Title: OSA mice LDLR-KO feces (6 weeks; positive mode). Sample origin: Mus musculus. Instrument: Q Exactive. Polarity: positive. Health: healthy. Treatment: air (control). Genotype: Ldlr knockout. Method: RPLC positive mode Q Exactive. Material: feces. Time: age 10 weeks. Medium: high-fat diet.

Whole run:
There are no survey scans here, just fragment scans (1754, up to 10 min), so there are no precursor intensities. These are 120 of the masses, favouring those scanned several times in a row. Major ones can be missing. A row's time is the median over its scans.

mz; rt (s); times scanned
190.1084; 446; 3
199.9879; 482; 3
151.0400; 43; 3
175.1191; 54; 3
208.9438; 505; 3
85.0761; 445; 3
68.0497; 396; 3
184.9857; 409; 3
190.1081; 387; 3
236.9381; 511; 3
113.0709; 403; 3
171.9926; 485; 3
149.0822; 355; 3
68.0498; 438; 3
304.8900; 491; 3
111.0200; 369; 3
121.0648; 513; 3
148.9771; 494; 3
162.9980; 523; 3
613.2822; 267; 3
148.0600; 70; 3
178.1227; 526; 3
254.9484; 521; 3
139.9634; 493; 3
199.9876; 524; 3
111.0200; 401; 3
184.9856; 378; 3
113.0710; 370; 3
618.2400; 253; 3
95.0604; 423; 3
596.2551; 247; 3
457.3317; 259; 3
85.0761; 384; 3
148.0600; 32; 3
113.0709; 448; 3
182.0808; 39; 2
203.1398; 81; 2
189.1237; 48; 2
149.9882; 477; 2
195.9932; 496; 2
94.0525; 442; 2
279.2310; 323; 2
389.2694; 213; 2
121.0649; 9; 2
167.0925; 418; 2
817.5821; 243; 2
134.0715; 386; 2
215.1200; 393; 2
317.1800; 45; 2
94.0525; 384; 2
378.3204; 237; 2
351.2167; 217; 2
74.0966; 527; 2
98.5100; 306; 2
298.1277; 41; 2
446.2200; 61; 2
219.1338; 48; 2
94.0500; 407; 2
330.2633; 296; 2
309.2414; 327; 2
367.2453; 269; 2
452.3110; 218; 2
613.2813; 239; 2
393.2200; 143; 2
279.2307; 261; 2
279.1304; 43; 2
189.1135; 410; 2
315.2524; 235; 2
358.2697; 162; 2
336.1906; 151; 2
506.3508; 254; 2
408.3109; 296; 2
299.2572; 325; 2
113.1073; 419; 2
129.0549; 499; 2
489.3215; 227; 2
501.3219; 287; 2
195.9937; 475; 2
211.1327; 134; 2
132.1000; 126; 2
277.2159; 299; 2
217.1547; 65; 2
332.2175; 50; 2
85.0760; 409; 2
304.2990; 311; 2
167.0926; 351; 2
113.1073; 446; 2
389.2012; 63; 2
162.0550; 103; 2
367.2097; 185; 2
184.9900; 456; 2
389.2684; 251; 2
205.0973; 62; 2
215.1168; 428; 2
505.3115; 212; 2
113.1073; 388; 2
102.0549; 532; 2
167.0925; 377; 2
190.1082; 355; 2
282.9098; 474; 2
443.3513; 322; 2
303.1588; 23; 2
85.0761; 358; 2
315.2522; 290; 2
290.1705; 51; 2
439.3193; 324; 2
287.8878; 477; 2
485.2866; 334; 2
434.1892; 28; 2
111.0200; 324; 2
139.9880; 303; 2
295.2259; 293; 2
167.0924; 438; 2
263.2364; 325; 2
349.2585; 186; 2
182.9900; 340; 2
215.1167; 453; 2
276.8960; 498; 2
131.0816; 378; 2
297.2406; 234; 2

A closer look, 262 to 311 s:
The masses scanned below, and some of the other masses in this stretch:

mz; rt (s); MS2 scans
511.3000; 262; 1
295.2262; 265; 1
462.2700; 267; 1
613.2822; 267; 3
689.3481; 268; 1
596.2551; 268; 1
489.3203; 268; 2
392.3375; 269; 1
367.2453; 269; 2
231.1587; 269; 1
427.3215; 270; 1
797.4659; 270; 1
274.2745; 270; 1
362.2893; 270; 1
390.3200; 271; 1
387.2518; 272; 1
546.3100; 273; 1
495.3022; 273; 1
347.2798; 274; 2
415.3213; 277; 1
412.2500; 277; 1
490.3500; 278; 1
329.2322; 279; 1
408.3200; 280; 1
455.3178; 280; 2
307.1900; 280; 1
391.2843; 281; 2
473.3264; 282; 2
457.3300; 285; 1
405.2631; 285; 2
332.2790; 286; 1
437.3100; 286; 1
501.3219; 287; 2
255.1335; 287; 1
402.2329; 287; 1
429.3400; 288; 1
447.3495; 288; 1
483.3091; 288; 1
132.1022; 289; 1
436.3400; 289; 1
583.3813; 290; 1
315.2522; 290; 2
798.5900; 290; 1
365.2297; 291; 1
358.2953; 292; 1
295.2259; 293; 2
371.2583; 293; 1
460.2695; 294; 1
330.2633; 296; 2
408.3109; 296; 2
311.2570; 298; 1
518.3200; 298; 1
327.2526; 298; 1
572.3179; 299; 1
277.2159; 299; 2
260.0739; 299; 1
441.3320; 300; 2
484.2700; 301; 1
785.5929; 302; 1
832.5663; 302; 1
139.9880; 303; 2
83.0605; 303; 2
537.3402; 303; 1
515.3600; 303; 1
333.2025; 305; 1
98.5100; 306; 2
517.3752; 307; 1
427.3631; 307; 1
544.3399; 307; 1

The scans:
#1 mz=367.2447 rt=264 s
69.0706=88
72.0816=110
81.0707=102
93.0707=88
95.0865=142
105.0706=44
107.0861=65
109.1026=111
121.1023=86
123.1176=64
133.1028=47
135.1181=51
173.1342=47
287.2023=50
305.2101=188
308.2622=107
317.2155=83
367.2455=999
Fragments with one fitting formula: 135.1181 C10H15+, 123.1176 C9H15+, 121.1023 C9H13+, 109.1026 C8H13+, 107.0861 C8H11+, 105.0706 C8H9+, 95.0865 C7H11+, 93.0707 C7H9+, 81.0707 C6H9+, 72.0816 C4H10N+, 69.0706 C5H9+. Formula: undetermined. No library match.

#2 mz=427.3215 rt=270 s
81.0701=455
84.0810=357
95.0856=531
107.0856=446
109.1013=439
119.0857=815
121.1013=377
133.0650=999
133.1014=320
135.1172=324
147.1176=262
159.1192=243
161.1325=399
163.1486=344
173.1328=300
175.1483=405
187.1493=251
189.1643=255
Fragments with one fitting formula: 173.1328 C13H17+, 163.1486 C12H19+, 161.1325 C12H17+, 147.1176 C11H15+, 135.1172 C10H15+, 133.1014 C10H13+, 121.1013 C9H13+, 119.0857 C9H11+, 109.1013 C8H13+, 107.0856 C8H11+, 95.0856 C7H11+, 84.0810 C5H10N+, 81.0701 C6H9+. Formula: undetermined. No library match.

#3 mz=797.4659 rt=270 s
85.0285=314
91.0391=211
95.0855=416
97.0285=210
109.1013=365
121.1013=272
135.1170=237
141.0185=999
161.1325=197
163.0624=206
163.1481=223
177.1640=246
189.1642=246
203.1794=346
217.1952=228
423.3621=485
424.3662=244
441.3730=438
Fragments with one fitting formula: 163.1481 C12H19+, 161.1325 C12H17+, 135.1170 C10H15+, 121.1013 C9H13+, 109.1013 C8H13+, 95.0855 C7H11+, 91.0391 C3H7O3+, 85.0285 C4H5O2+. Formula: undetermined. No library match.

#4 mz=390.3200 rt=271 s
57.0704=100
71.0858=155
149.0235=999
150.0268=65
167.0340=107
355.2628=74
Fragments with one fitting formula: 71.0858 C5H11+, 57.0704 C4H9+. Formula: undetermined. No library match.

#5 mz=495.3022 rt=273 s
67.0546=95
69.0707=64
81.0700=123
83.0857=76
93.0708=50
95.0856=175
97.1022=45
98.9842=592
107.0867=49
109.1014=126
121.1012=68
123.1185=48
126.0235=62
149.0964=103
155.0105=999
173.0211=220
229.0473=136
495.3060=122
Fragments with one fitting formula: 121.1012 C9H13+, 109.1014 C8H13+, 95.0856 C7H11+, 93.0708 C7H9+, 83.0857 C6H11+, 81.0700 C6H9+, 69.0707 C5H9+, 67.0546 C5H7+. Formula: undetermined. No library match.

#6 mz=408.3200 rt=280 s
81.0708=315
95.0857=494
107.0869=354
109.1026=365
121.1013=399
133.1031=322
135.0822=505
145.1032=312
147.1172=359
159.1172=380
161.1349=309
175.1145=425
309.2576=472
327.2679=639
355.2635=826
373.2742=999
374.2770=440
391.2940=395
Mass differences fit NH3 to 391.2940. Tentative formulas, best first: C23H42N3O3+, score 0.63. Top candidate: [M+H]+ of C23H41N3O3. If C23H42N3O3+: peaks explained: 391.2940 C23H39N2O3+, 159.1172 C12H15+, 147.1172 C11H15+, 121.1013 C9H13+, 109.1026 C8H13+, 107.0869 C8H11+, 95.0857 C7H11+, 81.0708 C6H9+. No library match.

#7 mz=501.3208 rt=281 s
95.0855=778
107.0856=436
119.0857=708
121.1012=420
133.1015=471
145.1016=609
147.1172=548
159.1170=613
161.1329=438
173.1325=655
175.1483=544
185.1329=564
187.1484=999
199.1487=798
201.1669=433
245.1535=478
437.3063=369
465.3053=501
Mass differences fit CH2O2 + H2O to 437.3063. Fragments with one fitting formula: 161.1329 C12H17+, 159.1170 C12H15+, 147.1172 C11H15+, 145.1016 C11H13+, 133.1015 C10H13+, 121.1012 C9H13+, 119.0857 C9H11+, 107.0856 C8H11+, 95.0855 C7H11+. Tentative formulas, best first: C31H41N4O2+, score 0.11. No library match.

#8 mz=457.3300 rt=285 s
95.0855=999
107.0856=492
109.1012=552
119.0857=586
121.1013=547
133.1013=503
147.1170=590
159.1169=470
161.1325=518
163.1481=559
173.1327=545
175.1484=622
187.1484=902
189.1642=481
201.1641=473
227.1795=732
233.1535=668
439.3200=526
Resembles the [M+H]+ spectrum of Betulonic acid (C=C(C)C1CCC2(C(=O)O)CCC3(C)C(CCC4C5(C)CCC(=O)C(C)(C)C5CCC43C)C12, m/z 455.3520); the precursor differs by +O -CH2. Likely C29H44O4, observed as [M+H]+. The scaffold is a hypothesis.
Peak assignments:
- 95.0855 C7H11+
- 107.0856 C8H11+
- 109.1012 C8H13+
- 119.0857 C9H11+
- 121.1013 C9H13+
- 133.1013 C10H13+
- 147.1170 C11H15+
- 159.1169 C12H15+
- 161.1325 C12H17+
- 163.1481 C12H19+
- 173.1327 C13H17+
- 175.1484 C13H19+
- 187.1484 C14H19+
- 189.1642 C14H21+
- 201.1641 C15H21+
- 233.1535 C15H21O2+
- 439.3200 C29H43O3+ (loss of H2O)

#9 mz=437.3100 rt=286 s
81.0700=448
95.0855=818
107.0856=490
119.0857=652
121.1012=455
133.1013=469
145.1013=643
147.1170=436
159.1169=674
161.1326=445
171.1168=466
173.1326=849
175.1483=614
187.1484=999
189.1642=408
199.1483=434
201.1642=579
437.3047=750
Fragments with one fitting formula: 173.1326 C13H17+, 161.1326 C12H17+, 159.1169 C12H15+, 147.1170 C11H15+, 145.1013 C11H13+, 133.1013 C10H13+, 121.1012 C9H13+, 119.0857 C9H11+, 107.0856 C8H11+, 95.0855 C7H11+, 81.0700 C6H9+. Tentative formulas, best first: C22H45O8+, score 0.35. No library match.

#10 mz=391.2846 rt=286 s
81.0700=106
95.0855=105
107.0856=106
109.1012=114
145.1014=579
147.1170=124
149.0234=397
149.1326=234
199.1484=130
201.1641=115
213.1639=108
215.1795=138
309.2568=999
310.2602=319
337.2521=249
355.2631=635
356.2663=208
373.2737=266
Neutral formula C24H38O4 ([M+H]+); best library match 12-Ketolithocholic acid, SMILES CC(CCC(=O)O)C1CCC2C3CCC4CC(O)CCC4(C)C3CC(=O)C12C. A positional isomer or stereoisomer could give the same spectrum.
Peak assignments:
- 81.0700 C6H9+
- 95.0855 C7H11+
- 107.0856 C8H11+
- 109.1012 C8H13+
- 145.1014 C11H13+
- 147.1170 C11H15+
- 149.1326 C11H17+
- 199.1484 C15H19+ (loss of C9H20O4)
- 201.1641 C15H21+ (loss of C9H18O4)
- 213.1639 C16H21+ (loss of C8H18O4)
- 215.1795 C16H23+ (loss of C8H16O4)
- 309.2568 C23H33+
- 337.2521 C24H33O+ (loss of 3 H2O)
- 355.2631 C24H35O2+ (loss of 2 H2O)
- 373.2737 C24H37O3+ (loss of H2O)

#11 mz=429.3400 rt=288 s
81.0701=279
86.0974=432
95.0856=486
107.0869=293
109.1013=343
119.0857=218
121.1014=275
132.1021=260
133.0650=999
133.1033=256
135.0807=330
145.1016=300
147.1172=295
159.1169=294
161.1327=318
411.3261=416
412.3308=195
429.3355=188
Fragments with one fitting formula: 161.1327 C12H17+, 159.1169 C12H15+, 147.1172 C11H15+, 145.1016 C11H13+, 121.1014 C9H13+, 119.0857 C9H11+, 109.1013 C8H13+, 107.0869 C8H11+, 95.0856 C7H11+, 86.0974 C5H12N+, 81.0701 C6H9+. Formula: undetermined. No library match.

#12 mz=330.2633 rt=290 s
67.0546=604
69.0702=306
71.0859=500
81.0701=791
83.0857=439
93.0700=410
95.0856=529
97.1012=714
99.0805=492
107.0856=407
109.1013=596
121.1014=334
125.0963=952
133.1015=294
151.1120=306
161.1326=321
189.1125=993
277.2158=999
Ion formula C18H36NO4+; adduct and structure open. (p = 1.00).
Peak assignments:
- 67.0546 C5H7+
- 69.0702 C5H9+
- 71.0859 C5H11+
- 81.0701 C6H9+
- 83.0857 C6H11+
- 93.0700 C7H9+
- 95.0856 C7H11+
- 97.1012 C7H13+
- 99.0805 C6H11O+
- 107.0856 C8H11+
- 109.1013 C8H13+
- 121.1014 C9H13+
- 125.0963 C8H13O+
- 133.1015 C10H13+
- 151.1120 C10H15O+
- 161.1326 C12H17+
- 189.1125 C9H17O4+ (loss of C9H19N)
- 277.2158 C18H29O2+ (loss of 2 H2O + NH3)

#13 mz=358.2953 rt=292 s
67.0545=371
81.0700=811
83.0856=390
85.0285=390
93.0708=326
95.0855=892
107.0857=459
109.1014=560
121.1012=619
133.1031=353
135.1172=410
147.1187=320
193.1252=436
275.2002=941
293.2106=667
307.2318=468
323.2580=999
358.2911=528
Mass differences fit H2O + NH3 to 323.2580. Fragments with one fitting formula: 135.1172 C10H15+, 121.1012 C9H13+, 109.1014 C8H13+, 107.0857 C8H11+, 95.0855 C7H11+, 93.0708 C7H9+, 85.0285 C4H5O2+, 83.0856 C6H11+, 81.0700 C6H9+, 67.0545 C5H7+. Tentative formulas, best first: C20H40NO4+, score 0.20. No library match.

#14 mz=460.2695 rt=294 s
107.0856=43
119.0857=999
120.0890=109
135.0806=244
Fragments with one fitting formula: 119.0857 C9H11+. Formula: undetermined. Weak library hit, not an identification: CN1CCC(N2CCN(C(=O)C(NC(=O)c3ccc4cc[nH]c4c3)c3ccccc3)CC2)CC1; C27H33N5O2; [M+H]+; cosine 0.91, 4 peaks.

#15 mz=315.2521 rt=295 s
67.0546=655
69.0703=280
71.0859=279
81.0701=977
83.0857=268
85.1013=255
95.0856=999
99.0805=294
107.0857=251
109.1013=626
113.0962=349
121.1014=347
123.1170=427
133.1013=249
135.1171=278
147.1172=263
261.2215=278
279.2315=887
Likely formula C18H34O4 ([M+H]+, ion C18H35O4+). (p = 0.93).
Peak assignments:
- 67.0546 C5H7+
- 69.0703 C5H9+
- 71.0859 C5H11+
- 81.0701 C6H9+
- 83.0857 C6H11+
- 85.1013 C6H13+
- 95.0856 C7H11+
- 99.0805 C6H11O+
- 107.0857 C8H11+
- 109.1013 C8H13+
- 113.0962 C7H13O+
- 121.1014 C9H13+
- 123.1170 C9H15+ (loss of C9H20O4)
- 133.1013 C10H13+
- 135.1171 C10H15+
- 147.1172 C11H15+
- 261.2215 C18H29O+ (loss of 3 H2O)
- 279.2315 C18H31O2+ (loss of 2 H2O)

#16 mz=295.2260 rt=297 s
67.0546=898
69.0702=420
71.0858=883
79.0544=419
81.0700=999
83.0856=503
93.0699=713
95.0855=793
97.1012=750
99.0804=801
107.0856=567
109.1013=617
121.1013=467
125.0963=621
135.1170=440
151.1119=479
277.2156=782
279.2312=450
Ion formula C18H31O3+; adduct and structure open. (p = 1.00).
Peak assignments:
- 67.0546 C5H7+
- 69.0702 C5H9+
- 71.0858 C5H11+
- 79.0544 C6H7+
- 81.0700 C6H9+
- 83.0856 C6H11+
- 93.0699 C7H9+
- 95.0855 C7H11+
- 97.1012 C7H13+ (loss of C11H18O3)
- 99.0804 C6H11O+ (loss of C12H20O2)
- 107.0856 C8H11+ (loss of C10H20O3)
- 109.1013 C8H13+ (loss of C10H18O3)
- 121.1013 C9H13+ (loss of C9H18O3)
- 125.0963 C8H13O+ (loss of C10H18O2)
- 135.1170 C10H15+ (loss of C8H16O3)
- 151.1119 C10H15O+ (loss of C8H16O2)
- 277.2156 C18H29O2+ (loss of H2O)

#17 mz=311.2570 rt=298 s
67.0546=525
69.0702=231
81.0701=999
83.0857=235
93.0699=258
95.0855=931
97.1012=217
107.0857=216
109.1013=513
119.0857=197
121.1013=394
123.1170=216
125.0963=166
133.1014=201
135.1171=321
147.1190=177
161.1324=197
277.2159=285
Ion formula C19H35O3+; adduct and structure open. A better scan would help confirm this. (p = 0.98).
Peak assignments:
- 67.0546 C5H7+
- 69.0702 C5H9+
- 81.0701 C6H9+
- 83.0857 C6H11+
- 93.0699 C7H9+
- 95.0855 C7H11+
- 97.1012 C7H13+
- 107.0857 C8H11+
- 109.1013 C8H13+
- 119.0857 C9H11+
- 121.1013 C9H13+ (loss of C10H22O3)
- 123.1170 C9H15+ (loss of C10H20O3)
- 125.0963 C8H13O+ (loss of C11H22O2)
- 133.1014 C10H13+
- 135.1171 C10H15+ (loss of C9H20O3)
- 161.1324 C12H17+
- 277.2159 C18H29O2+

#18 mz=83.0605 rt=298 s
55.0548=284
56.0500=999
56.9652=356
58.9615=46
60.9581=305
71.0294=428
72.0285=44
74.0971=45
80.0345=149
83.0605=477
[M+H]+ of C4H6N2; best candidate, uncertain: Fomepizole, Cc1cn[nH]c1.

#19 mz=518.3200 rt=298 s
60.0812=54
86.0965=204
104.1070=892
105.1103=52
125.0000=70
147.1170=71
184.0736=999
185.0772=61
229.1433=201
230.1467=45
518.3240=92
Likely formula C26H48NO7P ([M+H]+, ion C26H49NO7P+). (p = 0.87). Class: Glycerophospholipids.
Peak assignments:
- 60.0812 C3H10N+
- 86.0965 C5H12N+
- 104.1070 C5H14NO+
- 125.0000 C2H6O4P+
- 147.1170 C11H15+
- 184.0736 C5H15NO4P+
- 229.1433 C12H21O4+
- 518.3240 C26H49NO7P+ (precursor)

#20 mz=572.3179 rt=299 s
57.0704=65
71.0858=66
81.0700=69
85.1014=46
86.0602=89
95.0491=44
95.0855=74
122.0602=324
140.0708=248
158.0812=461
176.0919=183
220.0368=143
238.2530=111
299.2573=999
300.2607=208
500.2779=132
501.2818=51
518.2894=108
Mass differences fit 3 H2O to 518.2894. Fragments with one fitting formula: 95.0855 C7H11+, 86.0602 C4H8NO+, 81.0700 C6H9+, 71.0858 C5H11+, 57.0704 C4H9+. Formula: undetermined. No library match.

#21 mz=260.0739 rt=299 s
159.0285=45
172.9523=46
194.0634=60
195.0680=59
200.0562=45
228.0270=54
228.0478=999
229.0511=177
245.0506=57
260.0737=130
Likely formula C14H13NO2S ([M+H]+, ion C14H14NO2S+). (p = 0.90).
Peak assignments:
- 194.0634 C10H12NOS+ (loss of C4H2O)
- 228.0478 C13H10NOS+ (loss of CH4O)
- 260.0737 C14H14NO2S+ (precursor)

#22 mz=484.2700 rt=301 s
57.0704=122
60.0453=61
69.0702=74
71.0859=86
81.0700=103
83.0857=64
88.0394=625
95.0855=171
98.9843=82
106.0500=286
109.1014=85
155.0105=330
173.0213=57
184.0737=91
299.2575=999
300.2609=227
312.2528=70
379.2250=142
Tentatively the lipid LPS 15:0 (C21H42NO9P, [M+H]+). A better scan would help confirm this. (p = 0.70).
Peak assignments:
- 57.0704 C4H9+
- 60.0453 C2H6NO+
- 69.0702 C5H9+
- 71.0859 C5H11+
- 81.0700 C6H9+
- 83.0857 C6H11+
- 88.0394 C3H6NO2+
- 95.0855 C7H11+
- 98.9843 H4O4P+
- 106.0500 C3H8NO3+
- 109.1014 C8H13+
- 155.0105 C3H8O5P+
- 173.0213 C3H10O6P+
- 184.0737 C5H15NO4P+
- 299.2575 C18H35O3+ (loss of C3H8NO6P)
- 312.2528 C18H34NO3+ (loss of C3H9O6P)
- 379.2250 C18H36O6P+ (loss of C3H7NO3)

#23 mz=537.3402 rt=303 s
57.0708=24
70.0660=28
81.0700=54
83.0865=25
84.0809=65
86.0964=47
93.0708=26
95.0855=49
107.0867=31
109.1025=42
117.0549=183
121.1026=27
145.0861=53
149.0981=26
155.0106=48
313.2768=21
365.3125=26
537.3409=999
Fragments with one fitting formula: 121.1026 C9H13+, 117.0549 C5H9O3+, 109.1025 C8H13+, 107.0867 C8H11+, 95.0855 C7H11+, 93.0708 C7H9+, 86.0964 C5H12N+, 84.0809 C5H10N+, 83.0865 C6H11+, 81.0700 C6H9+, 70.0660 C4H8N+, 57.0708 C4H9+. Formula: undetermined. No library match.

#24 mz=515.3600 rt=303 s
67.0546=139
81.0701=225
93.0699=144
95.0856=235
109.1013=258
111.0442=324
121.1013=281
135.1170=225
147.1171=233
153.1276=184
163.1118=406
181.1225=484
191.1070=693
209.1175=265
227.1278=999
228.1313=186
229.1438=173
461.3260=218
Mass differences fit 3 H2O to 461.3260. Fragments with one fitting formula: 147.1171 C11H15+, 135.1170 C10H15+, 121.1013 C9H13+, 109.1013 C8H13+, 95.0856 C7H11+, 93.0699 C7H9+, 81.0701 C6H9+, 67.0546 C5H7+. Formula: undetermined. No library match.

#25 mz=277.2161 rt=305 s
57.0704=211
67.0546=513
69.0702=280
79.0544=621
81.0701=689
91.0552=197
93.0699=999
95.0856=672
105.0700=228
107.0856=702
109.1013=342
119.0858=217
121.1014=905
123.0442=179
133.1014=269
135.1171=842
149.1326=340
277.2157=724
Ion formula C18H29O2+; adduct and structure open. (p = 1.00).
Peak assignments:
- 57.0704 C4H9+
- 67.0546 C5H7+
- 69.0702 C5H9+
- 79.0544 C6H7+ (loss of C12H22O2)
- 81.0701 C6H9+ (loss of C12H20O2)
- 91.0552 C7H7+ (loss of C11H22O2)
- 93.0699 C7H9+ (loss of C11H20O2)
- 95.0856 C7H11+ (loss of C11H18O2)
- 105.0700 C8H9+ (loss of C10H20O2)
- 107.0856 C8H11+ (loss of C10H18O2)
- 109.1013 C8H13+ (loss of C10H16O2)
- 119.0858 C9H11+ (loss of C9H18O2)
- 121.1014 C9H13+ (loss of C9H16O2)
- 123.0442 C7H7O2+ (loss of C11H22)
- 133.1014 C10H13+ (loss of C8H16O2)
- 135.1171 C10H15+ (loss of C8H14O2)
- 149.1326 C11H17+ (loss of C7H12O2)
- 277.2157 C18H29O2+ (precursor)

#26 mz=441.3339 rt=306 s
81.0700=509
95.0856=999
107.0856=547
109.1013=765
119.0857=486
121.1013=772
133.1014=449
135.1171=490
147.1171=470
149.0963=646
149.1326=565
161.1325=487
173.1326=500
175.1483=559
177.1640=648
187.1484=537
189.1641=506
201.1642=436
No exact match. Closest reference: Obeticholic acid, CCC1C(O)C2C3CCC(C(C)CCC(=O)O)C3(C)CCC2C2(C)CCC(O)CC12 ([M+H-2H2O]+ 385.3101), shifted by +56.0262 (+C3H4O). Ion formula C29H45O3+. Treat the relationship as a lead only.
Peak assignments:
- 81.0700 C6H9+
- 95.0856 C7H11+
- 107.0856 C8H11+
- 109.1013 C8H13+
- 119.0857 C9H11+
- 121.1013 C9H13+
- 133.1014 C10H13+
- 135.1171 C10H15+
- 147.1171 C11H15+
- 149.0963 C10H13O+
- 149.1326 C11H17+
- 161.1325 C12H17+
- 173.1326 C13H17+
- 175.1483 C13H19+
- 177.1640 C13H21+
- 187.1484 C14H19+
- 189.1641 C14H21+
- 201.1642 C15H21+

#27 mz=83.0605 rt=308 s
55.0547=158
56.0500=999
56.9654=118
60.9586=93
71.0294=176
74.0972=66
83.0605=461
Likely formula C4H6N2 ([M+H]+, ion C4H7N2+). (p = 0.96).
Peak assignments:
- 56.0500 C3H6N+ (loss of HCN)
- 83.0605 C4H7N2+ (precursor)
Chance of each structure for C4H6N2 [M+H]+:
- 34% Fomepizole, Cc1cn[nH]c1
- 6% 4-methylimidazole, Cc1cnc[nH]1
- 60% none of these

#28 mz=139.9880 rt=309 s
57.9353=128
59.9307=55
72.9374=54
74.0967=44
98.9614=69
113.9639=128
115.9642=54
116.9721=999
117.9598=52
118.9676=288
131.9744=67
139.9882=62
Reads as inorganic or metal-containing ion. (p = 0.80)

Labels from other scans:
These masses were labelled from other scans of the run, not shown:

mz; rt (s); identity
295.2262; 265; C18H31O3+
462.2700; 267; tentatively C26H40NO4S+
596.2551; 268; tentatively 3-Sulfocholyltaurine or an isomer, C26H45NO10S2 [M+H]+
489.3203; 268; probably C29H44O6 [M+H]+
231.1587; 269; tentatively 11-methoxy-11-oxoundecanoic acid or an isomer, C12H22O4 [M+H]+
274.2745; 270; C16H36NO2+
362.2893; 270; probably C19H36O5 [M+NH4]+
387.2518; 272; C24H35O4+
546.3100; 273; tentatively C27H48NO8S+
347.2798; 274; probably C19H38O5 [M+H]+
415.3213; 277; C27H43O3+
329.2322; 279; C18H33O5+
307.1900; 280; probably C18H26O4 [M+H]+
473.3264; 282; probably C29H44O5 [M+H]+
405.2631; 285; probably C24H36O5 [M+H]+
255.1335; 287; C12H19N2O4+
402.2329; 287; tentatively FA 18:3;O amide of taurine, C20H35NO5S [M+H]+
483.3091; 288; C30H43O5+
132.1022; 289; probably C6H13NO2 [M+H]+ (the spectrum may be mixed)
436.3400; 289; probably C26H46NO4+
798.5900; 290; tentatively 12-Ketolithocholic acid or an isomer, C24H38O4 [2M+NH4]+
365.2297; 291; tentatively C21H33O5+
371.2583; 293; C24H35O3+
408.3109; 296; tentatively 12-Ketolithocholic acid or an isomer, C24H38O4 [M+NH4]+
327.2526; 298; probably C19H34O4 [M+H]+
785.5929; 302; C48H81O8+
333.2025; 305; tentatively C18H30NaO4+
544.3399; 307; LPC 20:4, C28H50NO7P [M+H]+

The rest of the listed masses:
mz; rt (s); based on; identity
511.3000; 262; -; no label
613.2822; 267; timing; probably [M+NH4]+ of the molecule that gives 596.2551 (tentatively 3-Sulfocholyltaurine or an isomer)
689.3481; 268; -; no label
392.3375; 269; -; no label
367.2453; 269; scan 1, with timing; probably [M+Na]+ of the molecule that gives 362.2893 (C19H36O5)
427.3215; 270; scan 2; no label
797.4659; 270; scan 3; no label
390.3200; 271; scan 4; no label
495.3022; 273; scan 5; no label
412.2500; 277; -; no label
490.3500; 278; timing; probably [M+NH4]+ of the molecule that gives 473.3264 (C29H44O5)
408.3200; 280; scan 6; no label
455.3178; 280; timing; probably [M+H-H2O]+ of the molecule that gives 473.3264 (C29H44O5)
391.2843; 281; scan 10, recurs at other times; putatively 12-Ketolithocholic acid, C24H38O4 [M+H]+ (perhaps background, or a peak's tail)
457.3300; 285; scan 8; probably C29H44O4 [M+H]+
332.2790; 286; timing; probably [M+NH4]+ of the molecule that gives 315.2522 (C18H34O4)
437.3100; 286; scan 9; no label
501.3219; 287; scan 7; no label
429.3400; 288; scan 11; no label
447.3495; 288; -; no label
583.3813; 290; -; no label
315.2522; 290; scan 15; probably C18H34O4 [M+H]+
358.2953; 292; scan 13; no label
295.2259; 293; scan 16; C18H31O3+
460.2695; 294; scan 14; no label
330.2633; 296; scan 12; C18H36NO4+
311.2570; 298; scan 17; probably C19H35O3+
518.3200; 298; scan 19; probably C26H48NO7P [M+H]+
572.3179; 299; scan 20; no label
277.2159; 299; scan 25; C18H29O2+
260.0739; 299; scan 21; probably C14H13NO2S [M+H]+
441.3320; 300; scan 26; C29H45O3+
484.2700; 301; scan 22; tentatively LPS 15:0, C21H42NO9P [M+H]+
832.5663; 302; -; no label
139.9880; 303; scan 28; probably an inorganic or metal-containing ion
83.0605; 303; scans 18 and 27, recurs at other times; tentatively Fomepizole, C4H6N2 [M+H]+ (perhaps background, or a peak's tail)
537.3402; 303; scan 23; no label
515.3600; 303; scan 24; no label
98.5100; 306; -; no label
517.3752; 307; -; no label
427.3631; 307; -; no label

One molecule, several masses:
- At 268 s, 2 masses probably come from one molecule, tentatively 3-Sulfocholyltaurine or an isomer (C26H45NO10S2): 596.2551 [M+H]+ and 613.2822 [M+NH4]+.
- At 270 s, 2 masses probably come from one molecule, C19H36O5: 362.2893 [M+NH4]+ and 367.2453 [M+Na]+.
- At 282 s, 3 masses probably come from one molecule, C29H44O5: 473.3264 [M+H]+, 490.3500 [M+NH4]+ and 455.3178 [M+H-H2O]+.
- At 290 s, 2 masses probably come from one molecule, C18H34O4: 315.2522 [M+H]+ and 332.2790 [M+NH4]+.